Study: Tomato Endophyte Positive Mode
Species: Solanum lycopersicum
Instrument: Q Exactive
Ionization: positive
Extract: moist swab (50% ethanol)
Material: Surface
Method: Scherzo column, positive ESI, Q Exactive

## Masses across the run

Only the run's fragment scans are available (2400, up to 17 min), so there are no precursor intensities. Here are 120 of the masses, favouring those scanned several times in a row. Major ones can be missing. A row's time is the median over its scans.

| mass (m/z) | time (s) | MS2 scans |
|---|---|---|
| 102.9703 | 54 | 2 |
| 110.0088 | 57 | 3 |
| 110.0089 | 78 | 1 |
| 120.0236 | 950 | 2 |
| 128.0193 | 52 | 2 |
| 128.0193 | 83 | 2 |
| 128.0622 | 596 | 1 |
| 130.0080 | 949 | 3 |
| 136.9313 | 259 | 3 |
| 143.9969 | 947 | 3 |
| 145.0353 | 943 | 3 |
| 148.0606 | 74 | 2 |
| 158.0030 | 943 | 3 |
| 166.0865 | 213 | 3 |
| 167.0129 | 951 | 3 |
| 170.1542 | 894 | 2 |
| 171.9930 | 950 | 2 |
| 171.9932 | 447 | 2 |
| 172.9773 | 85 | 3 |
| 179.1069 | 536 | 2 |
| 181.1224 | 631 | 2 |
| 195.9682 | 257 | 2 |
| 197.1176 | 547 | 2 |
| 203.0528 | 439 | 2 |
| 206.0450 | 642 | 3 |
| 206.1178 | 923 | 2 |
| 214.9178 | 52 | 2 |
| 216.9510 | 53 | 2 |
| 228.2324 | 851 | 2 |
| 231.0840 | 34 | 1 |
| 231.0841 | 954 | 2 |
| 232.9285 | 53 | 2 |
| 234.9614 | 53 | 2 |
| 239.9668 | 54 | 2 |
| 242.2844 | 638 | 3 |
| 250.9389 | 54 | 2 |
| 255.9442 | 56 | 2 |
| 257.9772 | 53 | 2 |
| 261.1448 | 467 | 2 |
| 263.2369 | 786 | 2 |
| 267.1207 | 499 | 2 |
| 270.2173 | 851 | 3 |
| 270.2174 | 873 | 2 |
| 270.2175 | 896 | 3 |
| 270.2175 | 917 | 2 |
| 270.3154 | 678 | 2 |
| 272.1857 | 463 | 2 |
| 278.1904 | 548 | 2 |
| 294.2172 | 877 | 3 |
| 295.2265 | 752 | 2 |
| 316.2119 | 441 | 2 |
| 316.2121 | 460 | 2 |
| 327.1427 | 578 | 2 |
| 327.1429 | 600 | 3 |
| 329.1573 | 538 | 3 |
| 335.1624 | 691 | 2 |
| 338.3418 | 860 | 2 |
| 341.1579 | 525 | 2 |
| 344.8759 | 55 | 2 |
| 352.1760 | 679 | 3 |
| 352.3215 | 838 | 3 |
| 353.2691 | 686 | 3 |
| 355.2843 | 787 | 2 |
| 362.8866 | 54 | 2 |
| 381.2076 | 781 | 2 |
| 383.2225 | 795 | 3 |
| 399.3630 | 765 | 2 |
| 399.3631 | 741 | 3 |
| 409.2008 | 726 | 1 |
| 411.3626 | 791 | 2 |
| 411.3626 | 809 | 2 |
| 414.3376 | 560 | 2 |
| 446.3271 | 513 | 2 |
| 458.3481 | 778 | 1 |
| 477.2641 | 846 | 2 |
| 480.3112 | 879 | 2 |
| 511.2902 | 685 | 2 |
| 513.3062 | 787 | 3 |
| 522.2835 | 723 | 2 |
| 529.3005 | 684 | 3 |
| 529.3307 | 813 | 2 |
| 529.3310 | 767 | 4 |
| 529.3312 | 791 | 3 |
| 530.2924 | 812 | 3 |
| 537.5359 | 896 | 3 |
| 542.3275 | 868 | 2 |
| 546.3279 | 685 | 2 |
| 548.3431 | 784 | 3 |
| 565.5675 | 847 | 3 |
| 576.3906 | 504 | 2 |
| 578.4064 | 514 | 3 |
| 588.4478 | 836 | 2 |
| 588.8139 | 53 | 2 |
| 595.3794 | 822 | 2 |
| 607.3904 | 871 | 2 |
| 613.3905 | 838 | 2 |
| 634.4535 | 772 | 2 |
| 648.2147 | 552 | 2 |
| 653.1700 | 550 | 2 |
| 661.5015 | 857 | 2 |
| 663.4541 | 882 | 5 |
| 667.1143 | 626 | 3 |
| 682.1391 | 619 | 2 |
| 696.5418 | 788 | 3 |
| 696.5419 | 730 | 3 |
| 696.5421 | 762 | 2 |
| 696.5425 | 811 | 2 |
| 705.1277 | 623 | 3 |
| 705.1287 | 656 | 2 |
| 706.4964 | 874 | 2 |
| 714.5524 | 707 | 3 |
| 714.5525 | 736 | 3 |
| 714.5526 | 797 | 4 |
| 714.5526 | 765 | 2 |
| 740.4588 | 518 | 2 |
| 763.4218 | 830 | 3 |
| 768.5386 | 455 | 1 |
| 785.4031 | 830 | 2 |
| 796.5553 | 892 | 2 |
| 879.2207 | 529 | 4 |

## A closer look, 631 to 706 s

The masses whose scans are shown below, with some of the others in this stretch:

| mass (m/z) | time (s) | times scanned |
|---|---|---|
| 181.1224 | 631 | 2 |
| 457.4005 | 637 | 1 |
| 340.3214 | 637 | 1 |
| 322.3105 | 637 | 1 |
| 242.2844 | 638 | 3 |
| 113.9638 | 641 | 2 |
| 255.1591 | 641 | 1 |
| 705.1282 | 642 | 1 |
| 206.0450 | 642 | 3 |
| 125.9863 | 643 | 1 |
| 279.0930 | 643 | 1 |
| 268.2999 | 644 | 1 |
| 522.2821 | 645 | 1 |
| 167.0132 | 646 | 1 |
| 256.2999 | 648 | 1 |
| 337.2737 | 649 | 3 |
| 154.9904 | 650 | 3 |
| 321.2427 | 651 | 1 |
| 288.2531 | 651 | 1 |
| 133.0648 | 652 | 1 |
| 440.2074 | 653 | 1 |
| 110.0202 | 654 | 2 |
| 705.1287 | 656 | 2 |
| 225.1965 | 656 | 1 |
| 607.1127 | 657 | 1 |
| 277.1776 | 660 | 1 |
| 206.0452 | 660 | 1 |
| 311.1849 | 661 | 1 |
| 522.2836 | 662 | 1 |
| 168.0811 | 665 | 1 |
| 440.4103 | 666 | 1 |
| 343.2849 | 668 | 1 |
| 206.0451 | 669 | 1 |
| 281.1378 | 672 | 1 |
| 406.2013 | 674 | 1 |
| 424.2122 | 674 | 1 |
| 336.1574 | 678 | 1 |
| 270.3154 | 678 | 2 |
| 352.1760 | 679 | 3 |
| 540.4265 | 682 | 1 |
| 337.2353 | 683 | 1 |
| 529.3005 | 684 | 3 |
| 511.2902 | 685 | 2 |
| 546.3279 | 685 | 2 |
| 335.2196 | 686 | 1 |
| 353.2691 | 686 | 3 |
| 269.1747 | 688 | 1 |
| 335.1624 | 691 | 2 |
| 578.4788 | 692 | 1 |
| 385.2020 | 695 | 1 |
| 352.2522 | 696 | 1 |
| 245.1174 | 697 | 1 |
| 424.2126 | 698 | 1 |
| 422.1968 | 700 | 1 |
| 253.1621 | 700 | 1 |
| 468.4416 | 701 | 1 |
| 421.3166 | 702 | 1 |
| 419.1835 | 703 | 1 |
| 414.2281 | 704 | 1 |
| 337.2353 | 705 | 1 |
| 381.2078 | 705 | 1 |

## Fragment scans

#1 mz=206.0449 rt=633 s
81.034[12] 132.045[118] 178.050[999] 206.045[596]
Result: [M+H]+ of C10H7NO4; a weak lead is xanthurenic acid, O=C(O)c1cc(O)c2cccc(O)c2n1 or something close to it. Confidence 0.60. Class: Quinolines and derivatives.
Possible structures for C10H7NO4 [M+H]+ (probability): xanthurenic acid, O=C(O)c1cc(O)c2cccc(O)c2n1: 0.42 | 5-hydroxy-1-oxo-2H-isoquinoline-3-carboxylic acid, O=C(O)c1cc2c(O)cccc2c(=O)[nH]1: 0.07 | (8-hydroxy-4-oxo-1H-quinolin-2-yl) formate, O=COc1cc(=O)c2cccc(O)c2[nH]1: 0.05 | 6-hydroxykynurenic acid, O=C(O)c1cc(=O)c2cc(O)ccc2[nH]1: 0.04 | something else: 0.42
Annotated peaks: 132.045: C8H6NO+ | 178.050: C9H8NO3+ | 206.045: precursor

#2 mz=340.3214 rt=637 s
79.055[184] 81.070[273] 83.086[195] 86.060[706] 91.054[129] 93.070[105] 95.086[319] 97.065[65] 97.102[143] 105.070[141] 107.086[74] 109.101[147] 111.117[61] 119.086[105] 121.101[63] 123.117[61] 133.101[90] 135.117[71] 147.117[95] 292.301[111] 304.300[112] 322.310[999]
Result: Level 3: related to SPB 17:1;O2, with +C4H6 (+54.0470 Da). Formula C21H41NO2, [M+H]+. The scaffold is a hypothesis.
Annotated peaks: 79.055: C6H7+ | 81.070: C6H9+ | 83.086: C6H11+ | 86.060: C4H8NO+ | 91.054: C7H7+ | 93.070: C7H9+ | 95.086: C7H11+ | 97.065: C6H9O+ | 97.102: C7H13+ | 105.070: C8H9+ | 107.086: C8H11+ | 109.101: C8H13+ | 111.117: C8H15+ | 121.101: C9H13+ | 123.117: C9H15+ | 133.101: C10H13+ | 135.117: C10H15+ | 147.117: C11H15+ | 292.301: C20H38N+ | 304.300: C21H38N+ | 322.310: C21H40NO+

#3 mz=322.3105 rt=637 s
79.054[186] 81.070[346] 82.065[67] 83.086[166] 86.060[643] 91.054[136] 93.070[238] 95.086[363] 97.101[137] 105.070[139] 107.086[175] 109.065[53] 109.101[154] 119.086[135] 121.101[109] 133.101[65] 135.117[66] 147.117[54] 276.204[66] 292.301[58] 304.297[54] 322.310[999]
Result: Appears at about the same time as scan 2, and together they fit one molecule, C21H41NO2, as [M+H]+ there and [M+H-H2O]+ here. The ion is then C21H40NO+.
Annotated peaks: 79.054: C6H7+ | 81.070: C6H9+ | 82.065: C5H8N+ | 83.086: C6H11+ | 86.060: C4H8NO+ | 91.054: C7H7+ | 93.070: C7H9+ | 95.086: C7H11+ | 97.101: C7H13+ | 105.070: C8H9+ | 107.086: C8H11+ | 109.065: C7H9O+ | 109.101: C8H13+ | 119.086: C9H11+ | 121.101: C9H13+ | 133.101: C10H13+ | 135.117: C10H15+ | 147.117: C11H15+ | 292.301: C20H38N+ | 322.310: precursor

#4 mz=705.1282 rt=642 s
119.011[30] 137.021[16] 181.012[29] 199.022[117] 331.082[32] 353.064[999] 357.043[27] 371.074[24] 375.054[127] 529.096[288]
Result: Composition C29H30NaO19+; not identified further. Confidence 0.98. Class: Flavonoids.
Annotated peaks: 199.022: C6H8NaO6+ | 353.064: C17H14NaO7+ | 375.054: C12H16NaO12+ | 529.096: C23H22NaO13+

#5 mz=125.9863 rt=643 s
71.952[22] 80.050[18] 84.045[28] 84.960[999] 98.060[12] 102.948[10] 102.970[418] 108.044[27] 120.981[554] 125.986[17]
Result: Reads as calcium adduct ion (CaC3H4NO2+). Confidence 0.65.

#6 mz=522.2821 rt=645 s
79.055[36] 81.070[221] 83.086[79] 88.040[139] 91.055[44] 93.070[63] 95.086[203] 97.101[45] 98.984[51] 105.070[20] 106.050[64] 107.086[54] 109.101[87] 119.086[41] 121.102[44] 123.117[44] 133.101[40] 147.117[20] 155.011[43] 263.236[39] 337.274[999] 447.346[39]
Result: A weak lead: LPS 18:2, C24H44NO9P, [M+H]+. This scan alone may not settle the call. Confidence 0.60.
Annotated peaks: 81.070: C6H9+ | 83.086: C6H11+ | 88.040: C3H6NO2+ | 91.055: C7H7+ | 93.070: C7H9+ | 95.086: C7H11+ | 97.101: C7H13+ | 98.984: H4O4P+ | 106.050: C3H8NO3+ | 107.086: C8H11+ | 109.101: C8H13+ | 119.086: C9H11+ | 121.102: C9H13+ | 123.117: C9H15+ | 133.101: C10H13+ | 155.011: C3H8O5P+ | 337.274: C21H37O3+

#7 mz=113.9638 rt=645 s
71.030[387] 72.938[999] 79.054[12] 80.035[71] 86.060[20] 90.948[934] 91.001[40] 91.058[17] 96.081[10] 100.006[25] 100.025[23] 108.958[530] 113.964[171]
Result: Reads as iron adduct ion (FeC2H4NO+). Confidence 0.97.

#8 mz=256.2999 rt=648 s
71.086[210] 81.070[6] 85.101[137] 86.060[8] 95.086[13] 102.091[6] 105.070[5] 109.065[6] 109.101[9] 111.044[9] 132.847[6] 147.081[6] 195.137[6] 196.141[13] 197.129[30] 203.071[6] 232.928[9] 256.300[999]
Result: Composition C17H38N+; not identified further. Confidence 1.00. Class: Organonitrogen compounds.
Annotated peaks: 71.086: C5H11+ | 85.101: C6H13+ | 256.300: precursor

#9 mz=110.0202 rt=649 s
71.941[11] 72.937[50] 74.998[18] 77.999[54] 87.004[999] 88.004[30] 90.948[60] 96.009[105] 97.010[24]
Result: Reads as inorganic or metal-containing ion. Confidence 0.92.

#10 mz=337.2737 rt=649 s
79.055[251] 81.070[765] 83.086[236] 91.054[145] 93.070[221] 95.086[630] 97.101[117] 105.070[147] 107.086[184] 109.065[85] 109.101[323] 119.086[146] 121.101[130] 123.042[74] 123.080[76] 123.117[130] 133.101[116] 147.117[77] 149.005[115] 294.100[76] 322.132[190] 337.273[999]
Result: A weak lead: MG 18:2, C21H38O4, [M+H-H2O]+. Confidence 0.57.
Annotated peaks: 79.055: C6H7+ | 81.070: C6H9+ | 83.086: C6H11+ | 91.054: C7H7+ | 93.070: C7H9+ | 95.086: C7H11+ | 97.101: C7H13+ | 105.070: C8H9+ | 107.086: C8H11+ | 109.065: C7H9O+ | 109.101: C8H13+ | 119.086: C9H11+ | 121.101: C9H13+ | 123.080: C8H11O+ | 123.117: C9H15+ | 133.101: C10H13+ | 147.117: C11H15+ | 337.273: precursor

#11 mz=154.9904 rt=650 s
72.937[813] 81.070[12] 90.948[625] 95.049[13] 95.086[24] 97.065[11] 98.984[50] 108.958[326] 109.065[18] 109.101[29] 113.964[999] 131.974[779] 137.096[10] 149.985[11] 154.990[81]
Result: Reads as inorganic or metal-containing ion. Confidence 0.80.

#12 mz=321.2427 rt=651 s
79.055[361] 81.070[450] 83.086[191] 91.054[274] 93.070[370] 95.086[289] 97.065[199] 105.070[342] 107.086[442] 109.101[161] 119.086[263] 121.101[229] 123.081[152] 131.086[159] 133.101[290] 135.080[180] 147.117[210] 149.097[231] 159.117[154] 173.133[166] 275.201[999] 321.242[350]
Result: A weak lead: FA 18:4;O ethyl ester, C20H32O3, [M+H]+. Confidence 0.69.
Annotated peaks: 79.055: C6H7+ | 81.070: C6H9+ | 83.086: C6H11+ | 91.054: C7H7+ | 93.070: C7H9+ | 95.086: C7H11+ | 97.065: C6H9O+ | 105.070: C8H9+ | 107.086: C8H11+ | 109.101: C8H13+ | 119.086: C9H11+ | 121.101: C9H13+ | 123.081: C8H11O+ | 131.086: C10H11+ | 133.101: C10H13+ | 135.080: C9H11O+ | 147.117: C11H15+ | 149.097: C10H13O+ | 159.117: C12H15+ | 173.133: C13H17+ | 275.201: C18H27O2+ | 321.242: precursor

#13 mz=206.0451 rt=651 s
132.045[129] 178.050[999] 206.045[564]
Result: Likely xanthurenic acid, O=C(O)c1cc(O)c2cccc(O)c2n1 or a close isomer (C10H7NO4, [M+H]+). Confidence 0.75.
Possible structures for C10H7NO4 [M+H]+ (probability): xanthurenic acid, O=C(O)c1cc(O)c2cccc(O)c2n1: 0.32 | 8-hydroperoxyquinoline-2-carboxylic acid, O=C(O)c1ccc2cccc(OO)c2n1: 0.04 | something else: 0.64
Annotated peaks: 132.045: C8H6NO+ | 178.050: C9H8NO3+ | 206.045: precursor

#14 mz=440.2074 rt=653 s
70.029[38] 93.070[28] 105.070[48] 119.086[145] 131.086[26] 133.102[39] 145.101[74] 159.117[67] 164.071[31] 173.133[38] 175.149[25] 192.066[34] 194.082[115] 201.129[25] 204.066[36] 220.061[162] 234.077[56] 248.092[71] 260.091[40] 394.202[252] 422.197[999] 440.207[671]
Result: Composition C25H30NO6+; not identified further. Confidence 0.97.
Annotated peaks: 105.070: C8H9+ | 119.086: C9H11+ | 145.101: C11H13+ | 159.117: C12H15+ | 194.082: C10H12NO3+ | 220.061: C11H10NO4+ | 234.077: C12H12NO4+ | 248.092: C13H14NO4+ | 394.202: C24H28NO4+ | 422.197: C25H28NO5+ | 440.207: precursor

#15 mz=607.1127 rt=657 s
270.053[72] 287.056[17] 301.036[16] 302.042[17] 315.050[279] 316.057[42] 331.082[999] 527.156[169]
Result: Precursor loses SO3 to 527.156. Candidate ion formulas, none certain: C27H27O14S+ 0.70. If right, neutral C27H26O14S, [M+H]+. Under C27H27O14S+: fragments: 527.156 C27H27O11+, 331.082 C17H15O7+. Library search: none.

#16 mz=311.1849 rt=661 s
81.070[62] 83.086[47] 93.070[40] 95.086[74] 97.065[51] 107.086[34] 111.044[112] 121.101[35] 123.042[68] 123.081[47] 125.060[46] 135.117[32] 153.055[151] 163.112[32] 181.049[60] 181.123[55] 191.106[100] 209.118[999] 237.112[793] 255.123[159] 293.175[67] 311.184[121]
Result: Ion formula probably C17H27O5+. Confidence 0.89.
Annotated peaks: 81.070: C6H9+ | 83.086: C6H11+ | 93.070: C7H9+ | 95.086: C7H11+ | 97.065: C6H9O+ | 111.044: C6H7O2+ | 123.081: C8H11O+ | 125.060: C7H9O2+ | 153.055: C8H9O3+ | 181.049: C9H9O4+ | 181.123: C11H17O2+ | 191.106: C12H15O2+ | 209.118: C12H17O3+ | 237.112: C13H17O4+ | 255.123: C13H19O5+ | 293.175: C17H25O4+ | 311.184: precursor

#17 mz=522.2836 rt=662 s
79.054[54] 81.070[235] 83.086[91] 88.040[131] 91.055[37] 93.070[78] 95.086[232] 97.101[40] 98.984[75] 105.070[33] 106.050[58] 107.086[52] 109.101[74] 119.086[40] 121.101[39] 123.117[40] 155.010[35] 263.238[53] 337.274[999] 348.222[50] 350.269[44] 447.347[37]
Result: Probably LPS 18:2, C24H44NO9P, as [M+H]+. Confidence 0.82.
Annotated peaks: 79.054: C6H7+ | 81.070: C6H9+ | 83.086: C6H11+ | 88.040: C3H6NO2+ | 93.070: C7H9+ | 95.086: C7H11+ | 98.984: H4O4P+ | 106.050: C3H8NO3+ | 107.086: C8H11+ | 109.101: C8H13+ | 263.238: C18H31O+ | 337.274: C21H37O3+ | 350.269: C21H36NO3+

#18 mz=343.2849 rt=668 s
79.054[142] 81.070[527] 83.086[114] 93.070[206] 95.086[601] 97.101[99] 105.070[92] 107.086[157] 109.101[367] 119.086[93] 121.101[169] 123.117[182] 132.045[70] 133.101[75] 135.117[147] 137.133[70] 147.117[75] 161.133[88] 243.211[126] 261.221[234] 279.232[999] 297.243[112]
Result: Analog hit: FA 18:2 ethyl ester | [M+H]+ | delta +34.0055 | +H2O2. That gives C20H38O4 ([M+H]+). Likely change: two hydroxyls across a double bond. Treat the relationship as a lead only.
Annotated peaks: 79.054: C6H7+ | 81.070: C6H9+ | 83.086: C6H11+ | 93.070: C7H9+ | 95.086: C7H11+ | 97.101: C7H13+ | 105.070: C8H9+ | 107.086: C8H11+ | 109.101: C8H13+ | 119.086: C9H11+ | 121.101: C9H13+ | 123.117: C9H15+ | 133.101: C10H13+ | 135.117: C10H15+ | 137.133: C10H17+ | 147.117: C11H15+ | 161.133: C12H17+ | 279.232: C18H31O2+ | 297.243: C18H33O3+

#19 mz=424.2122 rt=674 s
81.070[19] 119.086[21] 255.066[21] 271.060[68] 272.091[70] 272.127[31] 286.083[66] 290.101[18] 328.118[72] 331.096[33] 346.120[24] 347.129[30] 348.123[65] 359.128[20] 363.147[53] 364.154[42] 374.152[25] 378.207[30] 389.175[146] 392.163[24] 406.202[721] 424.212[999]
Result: Ion formula probably C25H30NO5+. Confidence 0.50.
Annotated peaks: 271.060: C15H11O5+ | 272.091: C15H14NO4+ | 272.127: C16H18NO3+ | 328.118: C18H18NO5+ | 347.129: C22H19O4+ | 364.154: C22H22NO4+ | 378.207: C24H28NO3+ | 389.175: C25H25O4+ | 406.202: C25H28NO4+ | 424.212: precursor

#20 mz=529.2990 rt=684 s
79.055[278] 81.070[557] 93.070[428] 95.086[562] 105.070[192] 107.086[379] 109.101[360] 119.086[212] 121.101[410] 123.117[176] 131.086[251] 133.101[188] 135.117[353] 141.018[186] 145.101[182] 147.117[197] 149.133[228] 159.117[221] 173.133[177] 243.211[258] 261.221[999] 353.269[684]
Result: Likely formula C27H44O10 ([M+H]+, ion C27H45O10+). Confidence 0.80. Class: Fatty Acyls.
Possible structures for C27H44O10 [M+H]+ (probability): CCC=CCC=CCC=CCCCCCCCC(=O)OCC(O)COC1OC(C(=O)O)C(O)C(O)C1O (in silico): 0.13 | something else: 0.87
Annotated peaks: 79.055: C6H7+ | 81.070: C6H9+ | 93.070: C7H9+ | 95.086: C7H11+ | 105.070: C8H9+ | 107.086: C8H11+ | 109.101: C8H13+ | 119.086: C9H11+ | 121.101: C9H13+ | 123.117: C9H15+ | 131.086: C10H11+ | 133.101: C10H13+ | 135.117: C10H15+ | 141.018: C6H5O4+ | 145.101: C11H13+ | 147.117: C11H15+ | 149.133: C11H17+ | 159.117: C12H15+ | 173.133: C13H17+ | 243.211: C18H27+ | 261.221: C18H29O+ | 353.269: C21H37O4+

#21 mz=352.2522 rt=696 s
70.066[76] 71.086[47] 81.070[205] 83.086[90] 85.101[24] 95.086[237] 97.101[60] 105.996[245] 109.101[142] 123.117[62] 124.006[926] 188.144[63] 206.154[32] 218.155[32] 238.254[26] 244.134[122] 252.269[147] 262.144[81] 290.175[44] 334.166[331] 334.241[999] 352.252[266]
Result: Likely formula C17H37NO4S ([M+H]+, ion C17H38NO4S+). Confidence 0.96. Class: Organic sulfonic acids and derivatives.
Annotated peaks: 70.066: C4H8N+ | 71.086: C5H11+ | 81.070: C6H9+ | 83.086: C6H11+ | 95.086: C7H11+ | 97.101: C7H13+ | 105.996: C2H4NO2S+ | 109.101: C8H13+ | 123.117: C9H15+ | 124.006: C2H6NO3S+ | 188.144: C13H18N+ | 252.269: C17H34N+ | 334.241: C17H36NO3S+ | 352.252: precursor

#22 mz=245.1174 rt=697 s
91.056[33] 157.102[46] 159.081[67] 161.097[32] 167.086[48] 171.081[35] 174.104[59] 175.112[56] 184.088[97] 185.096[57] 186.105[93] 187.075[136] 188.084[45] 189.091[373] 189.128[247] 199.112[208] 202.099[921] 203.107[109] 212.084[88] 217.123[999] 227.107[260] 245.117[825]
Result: Composition C15H17O3+; not identified further. Confidence 1.00.
Annotated peaks: 157.102: C12H13+ | 159.081: C11H11O+ | 167.086: C13H11+ | 175.112: C12H15O+ | 185.096: C13H13O+ | 187.075: C12H11O2+ | 189.091: C12H13O2+ | 189.128: C13H17O+ | 199.112: C14H15O+ | 202.099: C13H14O2+• | 203.107: C13H15O2+ | 217.123: C14H17O2+ | 227.107: C15H15O2+ | 245.117: precursor

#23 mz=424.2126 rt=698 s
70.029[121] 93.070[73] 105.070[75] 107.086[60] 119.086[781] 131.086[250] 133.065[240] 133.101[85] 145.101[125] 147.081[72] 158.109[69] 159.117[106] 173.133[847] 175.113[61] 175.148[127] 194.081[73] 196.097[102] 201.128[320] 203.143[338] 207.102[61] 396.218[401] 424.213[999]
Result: Ion formula probably C25H30NO5+. Confidence 0.77.
Annotated peaks: 70.029: C3H4NO+ | 93.070: C7H9+ | 105.070: C8H9+ | 107.086: C8H11+ | 119.086: C9H11+ | 131.086: C10H11+ | 133.065: C9H9O+ | 133.101: C10H13+ | 145.101: C11H13+ | 147.081: C10H11O+ | 159.117: C12H15+ | 173.133: C13H17+ | 175.113: C12H15O+ | 175.148: C13H19+ | 194.081: C10H12NO3+ | 196.097: C10H14NO3+ | 201.128: C14H17O+ | 203.143: C14H19O+ | 207.102: C12H15O3+ | 396.218: C24H30NO4+ | 424.213: precursor

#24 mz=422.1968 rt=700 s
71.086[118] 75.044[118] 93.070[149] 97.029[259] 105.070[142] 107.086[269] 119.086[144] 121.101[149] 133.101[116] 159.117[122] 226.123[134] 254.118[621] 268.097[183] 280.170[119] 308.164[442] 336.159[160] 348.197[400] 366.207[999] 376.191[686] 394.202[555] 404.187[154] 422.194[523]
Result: Composition C25H28NO5+; not identified further. Confidence 0.92.
Annotated peaks: 71.086: C5H11+ | 75.044: C3H7O2+ | 93.070: C7H9+ | 97.029: C5H5O2+ | 105.070: C8H9+ | 107.086: C8H11+ | 119.086: C9H11+ | 121.101: C9H13+ | 133.101: C10H13+ | 159.117: C12H15+ | 226.123: C15H16NO+ | 254.118: C16H16NO2+ | 268.097: C16H14NO3+ | 280.170: C19H22NO+ | 308.164: C20H22NO2+ | 336.159: C21H22NO3+ | 348.197: C23H26NO2+ | 366.207: C23H28NO3+ | 376.191: C24H26NO3+ | 394.202: C24H28NO4+ | 404.187: C25H26NO4+ | 422.194: precursor

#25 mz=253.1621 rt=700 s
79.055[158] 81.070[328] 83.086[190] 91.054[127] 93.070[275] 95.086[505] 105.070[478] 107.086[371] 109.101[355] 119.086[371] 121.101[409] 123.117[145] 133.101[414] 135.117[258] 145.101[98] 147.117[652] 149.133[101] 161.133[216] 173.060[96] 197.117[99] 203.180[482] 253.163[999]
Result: Ion formula probably C15H25OS+. Confidence 0.58.
Annotated peaks: 79.055: C6H7+ | 81.070: C6H9+ | 83.086: C6H11+ | 91.054: C7H7+ | 93.070: C7H9+ | 95.086: C7H11+ | 105.070: C8H9+ | 107.086: C8H11+ | 109.101: C8H13+ | 119.086: C9H11+ | 121.101: C9H13+ | 123.117: C9H15+ | 133.101: C10H13+ | 135.117: C10H15+ | 145.101: C11H13+ | 147.117: C11H15+ | 149.133: C11H17+ | 161.133: C12H17+ | 203.180: C15H23+ | 253.163: precursor

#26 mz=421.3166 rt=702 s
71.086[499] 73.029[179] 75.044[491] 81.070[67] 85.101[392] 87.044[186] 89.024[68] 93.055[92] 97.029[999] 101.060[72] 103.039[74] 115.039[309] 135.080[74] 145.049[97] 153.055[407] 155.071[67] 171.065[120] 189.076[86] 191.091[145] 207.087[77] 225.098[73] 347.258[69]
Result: Likely formula C22H44O7 ([M+H]+, ion C22H45O7+). Confidence 0.92.
Possible structures for C22H44O7 [M+H]+ (probability): CCCCCCCCCCCCCCOCC(O)COC1C(O)C(O)C(O)C1O (in silico): 0.14 | something else: 0.86
Annotated peaks: 71.086: C5H11+ | 73.029: C3H5O2+ | 75.044: C3H7O2+ | 81.070: C6H9+ | 85.101: C6H13+ | 87.044: C4H7O2+ | 89.024: C3H5O3+ | 93.055: C3H9O3+ | 97.029: C5H5O2+ | 101.060: C5H9O2+ | 103.039: C4H7O3+ | 115.039: C5H7O3+ | 135.080: C9H11O+ | 145.049: C6H9O4+ | 153.055: C8H9O3+ | 155.071: C8H11O3+ | 171.065: C8H11O4+ | 189.076: C8H13O5+ | 191.091: C8H15O5+ | 207.087: C8H15O6+ | 225.098: C8H17O7+

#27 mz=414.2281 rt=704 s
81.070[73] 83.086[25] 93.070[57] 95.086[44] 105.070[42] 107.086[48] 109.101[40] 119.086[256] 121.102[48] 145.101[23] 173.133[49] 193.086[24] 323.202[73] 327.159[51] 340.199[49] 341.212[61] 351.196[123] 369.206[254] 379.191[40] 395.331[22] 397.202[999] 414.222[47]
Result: Ion formula probably C24H32NO5+. Confidence 0.66.
Annotated peaks: 81.070: C6H9+ | 93.070: C7H9+ | 95.086: C7H11+ | 105.070: C8H9+ | 107.086: C8H11+ | 109.101: C8H13+ | 119.086: C9H11+ | 121.102: C9H13+ | 173.133: C13H17+ | 323.202: C22H27O2+ | 327.159: C20H23O4+ | 341.212: C22H29O3+ | 351.196: C23H27O3+ | 369.206: C23H29O4+ | 379.191: C24H27O4+ | 397.202: C24H29O5+

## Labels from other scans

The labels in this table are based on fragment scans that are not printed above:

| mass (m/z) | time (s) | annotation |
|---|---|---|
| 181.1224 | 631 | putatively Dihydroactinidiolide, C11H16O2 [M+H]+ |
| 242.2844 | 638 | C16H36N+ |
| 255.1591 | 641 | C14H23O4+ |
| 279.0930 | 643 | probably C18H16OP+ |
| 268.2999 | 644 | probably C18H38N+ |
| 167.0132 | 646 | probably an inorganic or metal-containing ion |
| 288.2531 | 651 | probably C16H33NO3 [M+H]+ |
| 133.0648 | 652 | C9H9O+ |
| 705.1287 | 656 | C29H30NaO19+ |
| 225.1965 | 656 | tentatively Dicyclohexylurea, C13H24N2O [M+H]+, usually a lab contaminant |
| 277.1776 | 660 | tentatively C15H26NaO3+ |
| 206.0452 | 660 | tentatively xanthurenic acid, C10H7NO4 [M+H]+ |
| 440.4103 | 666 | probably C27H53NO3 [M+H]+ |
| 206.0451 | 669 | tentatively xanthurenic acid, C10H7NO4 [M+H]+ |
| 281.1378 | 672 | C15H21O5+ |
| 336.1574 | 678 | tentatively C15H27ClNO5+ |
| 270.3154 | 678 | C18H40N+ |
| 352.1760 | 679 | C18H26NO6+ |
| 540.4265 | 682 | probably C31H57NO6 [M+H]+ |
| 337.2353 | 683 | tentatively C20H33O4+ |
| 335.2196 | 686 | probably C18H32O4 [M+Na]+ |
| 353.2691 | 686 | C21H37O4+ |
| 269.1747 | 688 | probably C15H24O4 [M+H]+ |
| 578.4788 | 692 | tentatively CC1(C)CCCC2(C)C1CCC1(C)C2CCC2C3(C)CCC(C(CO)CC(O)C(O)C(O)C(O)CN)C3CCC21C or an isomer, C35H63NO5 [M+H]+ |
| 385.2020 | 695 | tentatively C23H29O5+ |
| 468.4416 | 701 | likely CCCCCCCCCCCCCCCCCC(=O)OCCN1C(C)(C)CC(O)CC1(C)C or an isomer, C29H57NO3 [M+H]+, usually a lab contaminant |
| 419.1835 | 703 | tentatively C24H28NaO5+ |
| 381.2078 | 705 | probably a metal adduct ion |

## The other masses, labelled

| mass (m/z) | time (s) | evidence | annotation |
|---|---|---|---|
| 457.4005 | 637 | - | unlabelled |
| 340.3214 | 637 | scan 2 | probably C21H41NO2 [M+H]+ |
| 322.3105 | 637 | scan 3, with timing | probably [M+H-H2O]+ of the molecule that gives 340.3214 (C21H41NO2) |
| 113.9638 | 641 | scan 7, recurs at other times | probably an iron adduct ion (perhaps background, or a peak's tail) |
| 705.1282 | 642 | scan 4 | C29H30NaO19+ |
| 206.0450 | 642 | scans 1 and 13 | likely xanthurenic acid or an isomer, C10H7NO4 [M+H]+ |
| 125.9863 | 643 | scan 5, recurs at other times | probably a calcium adduct ion (perhaps background, or a peak's tail) |
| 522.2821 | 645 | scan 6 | tentatively LPS 18:2, C24H44NO9P [M+H]+ |
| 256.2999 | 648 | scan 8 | C17H38N+ |
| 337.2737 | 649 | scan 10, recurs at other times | tentatively MG 18:2, C21H38O4 [M+H-H2O]+ (perhaps background, or a peak's tail) |
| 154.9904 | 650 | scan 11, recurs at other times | probably an inorganic or metal-containing ion (perhaps background, or a peak's tail) |
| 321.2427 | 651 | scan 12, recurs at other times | tentatively FA 18:4;O ethyl ester, C20H32O3 [M+H]+ (perhaps background, or a peak's tail) |
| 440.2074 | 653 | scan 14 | C25H30NO6+ |
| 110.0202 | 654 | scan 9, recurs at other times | probably an inorganic or metal-containing ion (perhaps background, or a peak's tail) |
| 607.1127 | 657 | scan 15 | unlabelled |
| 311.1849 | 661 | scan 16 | tentatively C17H27O5+ |
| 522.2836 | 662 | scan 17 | likely LPS 18:2, C24H44NO9P [M+H]+ |
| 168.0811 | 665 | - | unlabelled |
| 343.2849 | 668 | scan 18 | probably C20H38O4 [M+H]+ |
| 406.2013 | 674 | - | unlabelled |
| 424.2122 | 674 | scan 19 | tentatively C25H30NO5+ |
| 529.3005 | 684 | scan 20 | probably C27H44O10 [M+H]+ |
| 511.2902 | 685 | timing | probably [M+H-H2O]+ of the molecule that gives 529.3005 (C27H44O10) |
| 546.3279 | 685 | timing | probably [M+NH4]+ of the molecule that gives 529.3005 (C27H44O10) |
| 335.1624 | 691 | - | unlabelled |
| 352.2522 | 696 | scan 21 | probably C17H37NO4S [M+H]+ |
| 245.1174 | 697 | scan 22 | C15H17O3+ |
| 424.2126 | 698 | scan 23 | tentatively C25H30NO5+ |
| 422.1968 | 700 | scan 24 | C25H28NO5+ |
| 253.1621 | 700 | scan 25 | tentatively C15H25OS+ |
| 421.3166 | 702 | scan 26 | probably C22H44O7 [M+H]+ |
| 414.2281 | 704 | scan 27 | tentatively C24H32NO5+ |
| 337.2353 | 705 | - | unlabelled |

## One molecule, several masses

- At 637 s, 2 masses probably come from one molecule, C21H41NO2: 340.3214 [M+H]+ and 322.3105 [M+H-H2O]+.
- At 684 s, 3 masses probably come from one molecule, C27H44O10: 529.3005 [M+H]+, 546.3279 [M+NH4]+ and 511.2902 [M+H-H2O]+.